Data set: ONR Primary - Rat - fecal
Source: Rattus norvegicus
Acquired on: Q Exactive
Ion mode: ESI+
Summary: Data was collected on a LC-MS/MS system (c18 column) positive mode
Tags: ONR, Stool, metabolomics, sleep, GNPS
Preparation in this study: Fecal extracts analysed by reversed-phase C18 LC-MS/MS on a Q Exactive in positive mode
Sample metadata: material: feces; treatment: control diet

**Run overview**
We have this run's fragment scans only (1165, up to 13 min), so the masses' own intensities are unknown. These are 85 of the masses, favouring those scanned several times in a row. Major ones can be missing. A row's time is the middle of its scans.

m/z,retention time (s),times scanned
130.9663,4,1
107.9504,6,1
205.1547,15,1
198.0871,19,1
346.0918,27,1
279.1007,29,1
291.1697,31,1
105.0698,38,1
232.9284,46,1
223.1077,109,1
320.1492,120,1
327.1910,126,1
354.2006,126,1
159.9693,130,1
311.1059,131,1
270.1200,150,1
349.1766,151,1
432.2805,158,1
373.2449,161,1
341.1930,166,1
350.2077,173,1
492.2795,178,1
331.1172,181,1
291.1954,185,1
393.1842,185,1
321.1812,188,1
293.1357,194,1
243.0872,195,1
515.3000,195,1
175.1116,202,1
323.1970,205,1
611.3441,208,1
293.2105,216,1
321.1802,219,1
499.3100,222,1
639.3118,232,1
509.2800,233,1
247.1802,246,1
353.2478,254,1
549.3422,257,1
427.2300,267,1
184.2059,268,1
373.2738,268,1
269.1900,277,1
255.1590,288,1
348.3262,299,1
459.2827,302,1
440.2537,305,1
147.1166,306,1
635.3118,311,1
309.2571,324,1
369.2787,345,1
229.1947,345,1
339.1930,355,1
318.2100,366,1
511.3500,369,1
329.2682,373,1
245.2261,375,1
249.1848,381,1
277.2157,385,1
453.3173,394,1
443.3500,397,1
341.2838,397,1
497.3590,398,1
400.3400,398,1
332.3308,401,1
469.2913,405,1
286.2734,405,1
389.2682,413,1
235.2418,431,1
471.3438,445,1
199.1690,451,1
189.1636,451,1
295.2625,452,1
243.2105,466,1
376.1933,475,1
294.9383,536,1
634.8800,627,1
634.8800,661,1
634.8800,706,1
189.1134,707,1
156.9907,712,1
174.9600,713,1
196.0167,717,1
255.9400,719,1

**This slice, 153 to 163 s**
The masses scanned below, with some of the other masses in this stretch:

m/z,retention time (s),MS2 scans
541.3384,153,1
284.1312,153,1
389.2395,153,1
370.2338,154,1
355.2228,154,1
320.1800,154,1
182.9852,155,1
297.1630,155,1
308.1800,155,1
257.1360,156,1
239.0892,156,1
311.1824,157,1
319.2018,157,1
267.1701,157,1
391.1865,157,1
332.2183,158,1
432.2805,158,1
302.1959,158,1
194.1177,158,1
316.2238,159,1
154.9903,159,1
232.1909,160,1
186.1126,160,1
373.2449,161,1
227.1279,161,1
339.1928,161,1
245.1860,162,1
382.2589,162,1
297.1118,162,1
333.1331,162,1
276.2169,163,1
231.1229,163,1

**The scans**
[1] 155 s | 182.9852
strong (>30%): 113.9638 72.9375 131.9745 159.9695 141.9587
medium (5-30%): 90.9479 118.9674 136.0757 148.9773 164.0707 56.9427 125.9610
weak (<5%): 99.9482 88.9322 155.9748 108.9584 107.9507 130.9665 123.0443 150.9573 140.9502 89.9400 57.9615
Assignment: Likely inorganic or metal-containing ion. Estimated probability 0.80.

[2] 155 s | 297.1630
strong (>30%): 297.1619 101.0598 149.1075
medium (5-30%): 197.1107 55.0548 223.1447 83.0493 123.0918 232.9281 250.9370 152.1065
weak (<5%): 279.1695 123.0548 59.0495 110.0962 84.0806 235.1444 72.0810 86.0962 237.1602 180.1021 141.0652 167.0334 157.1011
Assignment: Fragments with one fitting formula: 149.1075 C9H13N2+, 123.0918 C7H11N2+, 110.0962 C7H12N+, 101.0598 C5H9O2+, 83.0493 C5H7O+, 59.0495 C3H7O+, 55.0548 C4H7+. Tentative formulas, best first: C15H25N2O2S+, score 0.45. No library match.

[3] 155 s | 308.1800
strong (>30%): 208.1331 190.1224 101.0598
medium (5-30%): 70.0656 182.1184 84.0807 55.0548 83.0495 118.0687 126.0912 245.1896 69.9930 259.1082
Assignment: Fragments with one fitting formula: 126.0912 C7H12NO+, 101.0598 C5H9O2+, 84.0807 C5H10N+, 83.0495 C5H7O+, 70.0656 C4H8N+, 55.0548 C4H7+. Formula: undetermined. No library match.

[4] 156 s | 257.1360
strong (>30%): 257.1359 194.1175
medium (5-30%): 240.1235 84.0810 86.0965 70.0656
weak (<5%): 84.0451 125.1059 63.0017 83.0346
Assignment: Fragments with one fitting formula: 86.0965 C5H12N+, 84.0810 C5H10N+, 70.0656 C4H8N+. Formula: undetermined. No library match.

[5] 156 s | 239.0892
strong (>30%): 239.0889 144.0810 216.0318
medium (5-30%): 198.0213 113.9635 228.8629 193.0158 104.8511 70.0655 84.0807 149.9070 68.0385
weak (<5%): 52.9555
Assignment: Fragments with one fitting formula: 144.0810 C10H10N+, 84.0807 C5H10N+, 70.0655 C4H8N+. Formula: undetermined. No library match.

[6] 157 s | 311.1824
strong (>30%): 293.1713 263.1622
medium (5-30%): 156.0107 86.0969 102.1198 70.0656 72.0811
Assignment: Precursor loses H2O to 293.1713. Fragments with one fitting formula: 86.0969 C5H12N+, 72.0811 C4H10N+, 70.0656 C4H8N+. Formula: undetermined. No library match.

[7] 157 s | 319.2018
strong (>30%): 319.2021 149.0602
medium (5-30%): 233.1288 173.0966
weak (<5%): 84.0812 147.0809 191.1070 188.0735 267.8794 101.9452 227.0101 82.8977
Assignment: The ion is C18H27N2O3+. Estimated probability 0.94.
Assigned peaks: 319.2021 C18H27N2O3+ precursor; 233.1288 C13H17N2O2+ (loss of C5H10O); 191.1070 C12H15O2+; 173.0966 C12H13O+; 149.0602 C9H9O2+; 147.0809 C10H11O+; 84.0812 C5H10N+

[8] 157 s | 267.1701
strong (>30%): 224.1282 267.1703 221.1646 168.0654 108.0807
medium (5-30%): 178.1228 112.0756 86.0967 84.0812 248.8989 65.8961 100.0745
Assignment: The ion is C14H23N2O3+. Estimated probability 0.99.
Assigned peaks: 267.1703 C14H23N2O3+ precursor; 224.1282 C12H18NO3+ (loss of C2H5N); 221.1646 C13H21N2O+ (loss of CH2O2); 178.1228 C11H16NO+ (loss of C3H7NO2); 168.0654 C8H10NO3+ (loss of C6H13N); 112.0756 C6H10NO+; 108.0807 C7H10N+; 86.0967 C5H12N+; 84.0812 C5H10N+

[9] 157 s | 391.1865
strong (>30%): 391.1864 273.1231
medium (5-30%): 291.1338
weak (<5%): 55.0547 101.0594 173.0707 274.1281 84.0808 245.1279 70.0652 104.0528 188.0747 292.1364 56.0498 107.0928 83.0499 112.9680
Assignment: Tentative formulas, best first: C20H27N2O6+, score 0.83. If right, neutral C20H26N2O6, [M+H]+. If C20H27N2O6+: fragment formulas: 291.1338 C15H19N2O4+, 273.1231 C15H17N2O3+, 173.0707 C10H9N2O+, 101.0594 C5H9O2+, 55.0547 C4H7+. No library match.

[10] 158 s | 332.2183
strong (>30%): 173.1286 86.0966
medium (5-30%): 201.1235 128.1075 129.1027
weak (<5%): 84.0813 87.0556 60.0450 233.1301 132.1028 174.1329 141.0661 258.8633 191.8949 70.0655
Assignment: C15H30N3O5+; most likely C15H29N3O5 as [M+H]+. No structure assigned. Estimated probability 0.99. Class: Carboxylic acids and derivatives.
Possible structures for C15H29N3O5 [M+H]+ (probability): Ser-Ile-Ile, CCC(C)C(NC(=O)C(NC(=O)C(N)CO)C(C)CC)C(=O)O: 16%; Ser-Ile-Leu, CCC(C)C(NC(=O)C(N)CO)C(=O)NC(CC(C)C)C(=O)O: 10%; Ser-Leu-Leu, CC(C)CC(NC(=O)C(CC(C)C)NC(=O)C(N)CO)C(=O)O: 4%; Ser-Leu-Ile, CCC(C)C(NC(=O)C(CC(C)C)NC(=O)C(N)CO)C(=O)O: 4%; something else: 66%
Assigned peaks: 201.1235 C9H17N2O3+; 173.1286 C8H17N2O2+; 129.1027 C6H13N2O+; 128.1075 C7H14NO+; 86.0966 C5H12N+

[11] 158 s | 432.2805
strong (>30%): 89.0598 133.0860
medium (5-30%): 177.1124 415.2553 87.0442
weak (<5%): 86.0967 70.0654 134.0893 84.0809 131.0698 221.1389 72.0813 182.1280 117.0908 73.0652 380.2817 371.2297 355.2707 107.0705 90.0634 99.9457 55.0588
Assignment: Likely Nonaethylene glycol, OCCOCCOCCOCCOCCOCCOCCOCCOCCO (C18H38O10, [M+NH4]+). Estimated probability 0.87. Class: Organooxygen compounds.
Possible structures for C18H38O10 [M+NH4]+ (probability): Nonaethylene glycol, OCCOCCOCCOCCOCCOCCOCCOCCOCCO: 87%; something else: 13%
Assigned peaks: 415.2553 C18H39O10+ (loss of NH3); 177.1124 C8H17O4+ (piece *CCOCCOCCOCCO); 133.0860 C6H13O3+ (piece *CCOCCOCCO); 89.0598 C4H9O2+ (piece *CCOCCO); 87.0442 C4H7O2+

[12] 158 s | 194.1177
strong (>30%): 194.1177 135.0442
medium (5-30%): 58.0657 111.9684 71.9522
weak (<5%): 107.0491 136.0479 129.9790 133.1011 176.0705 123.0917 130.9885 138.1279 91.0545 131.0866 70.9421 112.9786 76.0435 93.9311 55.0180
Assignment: [M]+ of C11H16NO2; a weak lead is (4-carboxyphenyl)methyl-trimethylazanium, C[N+](C)(C)Cc1ccc(C(=O)O)cc1 or something close to it. Estimated probability 0.52.
Possible structures for C11H16NO2 [M]+ (probability): (4-carboxyphenyl)methyl-trimethylazanium, C[N+](C)(C)Cc1ccc(C(=O)O)cc1: 47%; (3-carboxyphenyl)methyl-trimethylazanium, C[N+](C)(C)Cc1cccc(C(=O)O)c1: 6%; something else: 47%
Assigned peaks: 194.1177 C11H16NO2+ precursor; 135.0442 C8H7O2+ (loss of C3H9N); 133.1011 C10H13+ (loss of CH3NO2); 107.0491 C7H7O+ (loss of C4H9NO); 58.0657 C3H8N+

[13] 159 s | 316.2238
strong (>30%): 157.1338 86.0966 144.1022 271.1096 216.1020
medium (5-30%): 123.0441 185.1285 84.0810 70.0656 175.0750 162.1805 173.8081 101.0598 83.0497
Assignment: Best ion formula, uncertain: C15H30N3O4+. This scan alone may not settle the call. Estimated probability 0.66.
Assigned peaks: 185.1285 C9H17N2O2+; 157.1338 C8H17N2O+; 144.1022 C7H14NO2+; 123.0441 C7H7O2+; 101.0598 C5H9O2+; 86.0966 C5H12N+; 84.0810 C5H10N+; 83.0497 C5H7O+; 70.0656 C4H8N+

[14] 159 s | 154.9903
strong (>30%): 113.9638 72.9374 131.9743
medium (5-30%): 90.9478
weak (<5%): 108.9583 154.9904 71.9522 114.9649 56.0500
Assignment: Likely inorganic or metal-containing ion. Estimated probability 0.80.

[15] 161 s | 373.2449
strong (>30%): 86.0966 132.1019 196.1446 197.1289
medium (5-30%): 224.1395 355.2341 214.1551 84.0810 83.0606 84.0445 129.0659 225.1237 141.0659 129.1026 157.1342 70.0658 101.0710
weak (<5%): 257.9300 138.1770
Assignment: C17H33N4O5+; most likely C17H32N4O5 as [M+H]+. No structure assigned. Estimated probability 0.98.
Possible structures for C17H32N4O5 [M+H]+ (probability): Gln-Ile-Leu, CCC(C)C(NC(=O)C(N)CCC(N)=O)C(=O)NC(CC(C)C)C(=O)O: 8%; Gln-Leu-Ile, CCC(C)C(NC(=O)C(CC(C)C)NC(=O)C(N)CCC(N)=O)C(=O)O: 5%; Gln-Leu-Leu, CC(C)CC(NC(=O)C(CC(C)C)NC(=O)C(N)CCC(N)=O)C(=O)O: 5%; something else: 82%
Assigned peaks: 355.2341 C17H31N4O4+ (loss of H2O); 225.1237 C11H17N2O3+; 224.1395 C11H18N3O2+; 214.1551 C10H20N3O2+; 197.1289 C10H17N2O2+; 196.1446 C10H18N3O+; 157.1342 C8H17N2O+; 141.0659 C6H9N2O2+; 132.1019 C6H14NO2+; 129.1026 C6H13N2O+; 129.0659 C5H9N2O2+; 101.0710 C4H9N2O+; 86.0966 C5H12N+; 84.0810 C5H10N+; 84.0445 C4H6NO+; 83.0606 C4H7N2+; 70.0658 C4H8N+

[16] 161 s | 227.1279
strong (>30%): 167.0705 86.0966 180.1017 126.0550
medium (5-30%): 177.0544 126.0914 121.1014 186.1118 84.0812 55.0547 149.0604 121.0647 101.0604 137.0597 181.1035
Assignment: Fragments with one fitting formula: 121.1014 C9H13+, 121.0647 C8H9O+, 101.0604 C5H9O2+, 86.0966 C5H12N+, 84.0812 C5H10N+, 55.0547 C4H7+. Formula: undetermined. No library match.

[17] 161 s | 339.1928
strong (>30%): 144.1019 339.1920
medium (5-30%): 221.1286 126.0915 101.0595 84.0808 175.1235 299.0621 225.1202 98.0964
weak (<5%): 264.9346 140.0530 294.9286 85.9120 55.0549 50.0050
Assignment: Best ion formula, uncertain: C17H27N2O5+. This scan alone may not settle the call. Estimated probability 0.71.
Assigned peaks: 339.1920 C17H27N2O5+ precursor; 221.1286 C12H17N2O2+; 175.1235 C11H15N2+; 144.1019 C7H14NO2+; 126.0915 C7H12NO+; 101.0595 C5H9O2+; 98.0964 C6H12N+; 84.0808 C5H10N+

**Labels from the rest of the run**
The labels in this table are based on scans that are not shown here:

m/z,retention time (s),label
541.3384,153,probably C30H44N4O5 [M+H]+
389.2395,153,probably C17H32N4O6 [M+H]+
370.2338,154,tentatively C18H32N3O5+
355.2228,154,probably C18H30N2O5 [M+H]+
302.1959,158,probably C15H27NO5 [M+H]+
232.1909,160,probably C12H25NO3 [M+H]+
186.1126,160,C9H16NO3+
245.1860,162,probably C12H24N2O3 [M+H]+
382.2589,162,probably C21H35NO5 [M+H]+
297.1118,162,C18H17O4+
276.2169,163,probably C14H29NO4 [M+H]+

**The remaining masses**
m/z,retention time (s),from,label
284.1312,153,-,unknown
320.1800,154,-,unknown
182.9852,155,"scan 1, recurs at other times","probably an inorganic or metal-containing ion (perhaps background, or a peak's tail)"
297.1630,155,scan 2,unknown
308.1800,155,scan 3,unknown
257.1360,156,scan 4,unknown
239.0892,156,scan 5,unknown
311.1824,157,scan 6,unknown
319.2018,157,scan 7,C18H27N2O3+
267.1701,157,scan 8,C14H23N2O3+
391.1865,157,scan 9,unknown
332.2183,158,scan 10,probably C15H29N3O5 [M+H]+
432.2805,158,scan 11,"likely Nonaethylene glycol, C18H38O10 [M+NH4]+, usually a lab contaminant"
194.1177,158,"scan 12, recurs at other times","tentatively (4-carboxyphenyl)methyl-trimethylazanium or an isomer, C11H16NO2 [M]+, usually a lab contaminant (perhaps background, or a peak's tail)"
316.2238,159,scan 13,tentatively C15H30N3O4+
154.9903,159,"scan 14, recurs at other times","probably an inorganic or metal-containing ion (perhaps background, or a peak's tail)"
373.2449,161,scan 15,probably C17H32N4O5 [M+H]+
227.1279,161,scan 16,unknown
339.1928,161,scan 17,tentatively C17H27N2O5+
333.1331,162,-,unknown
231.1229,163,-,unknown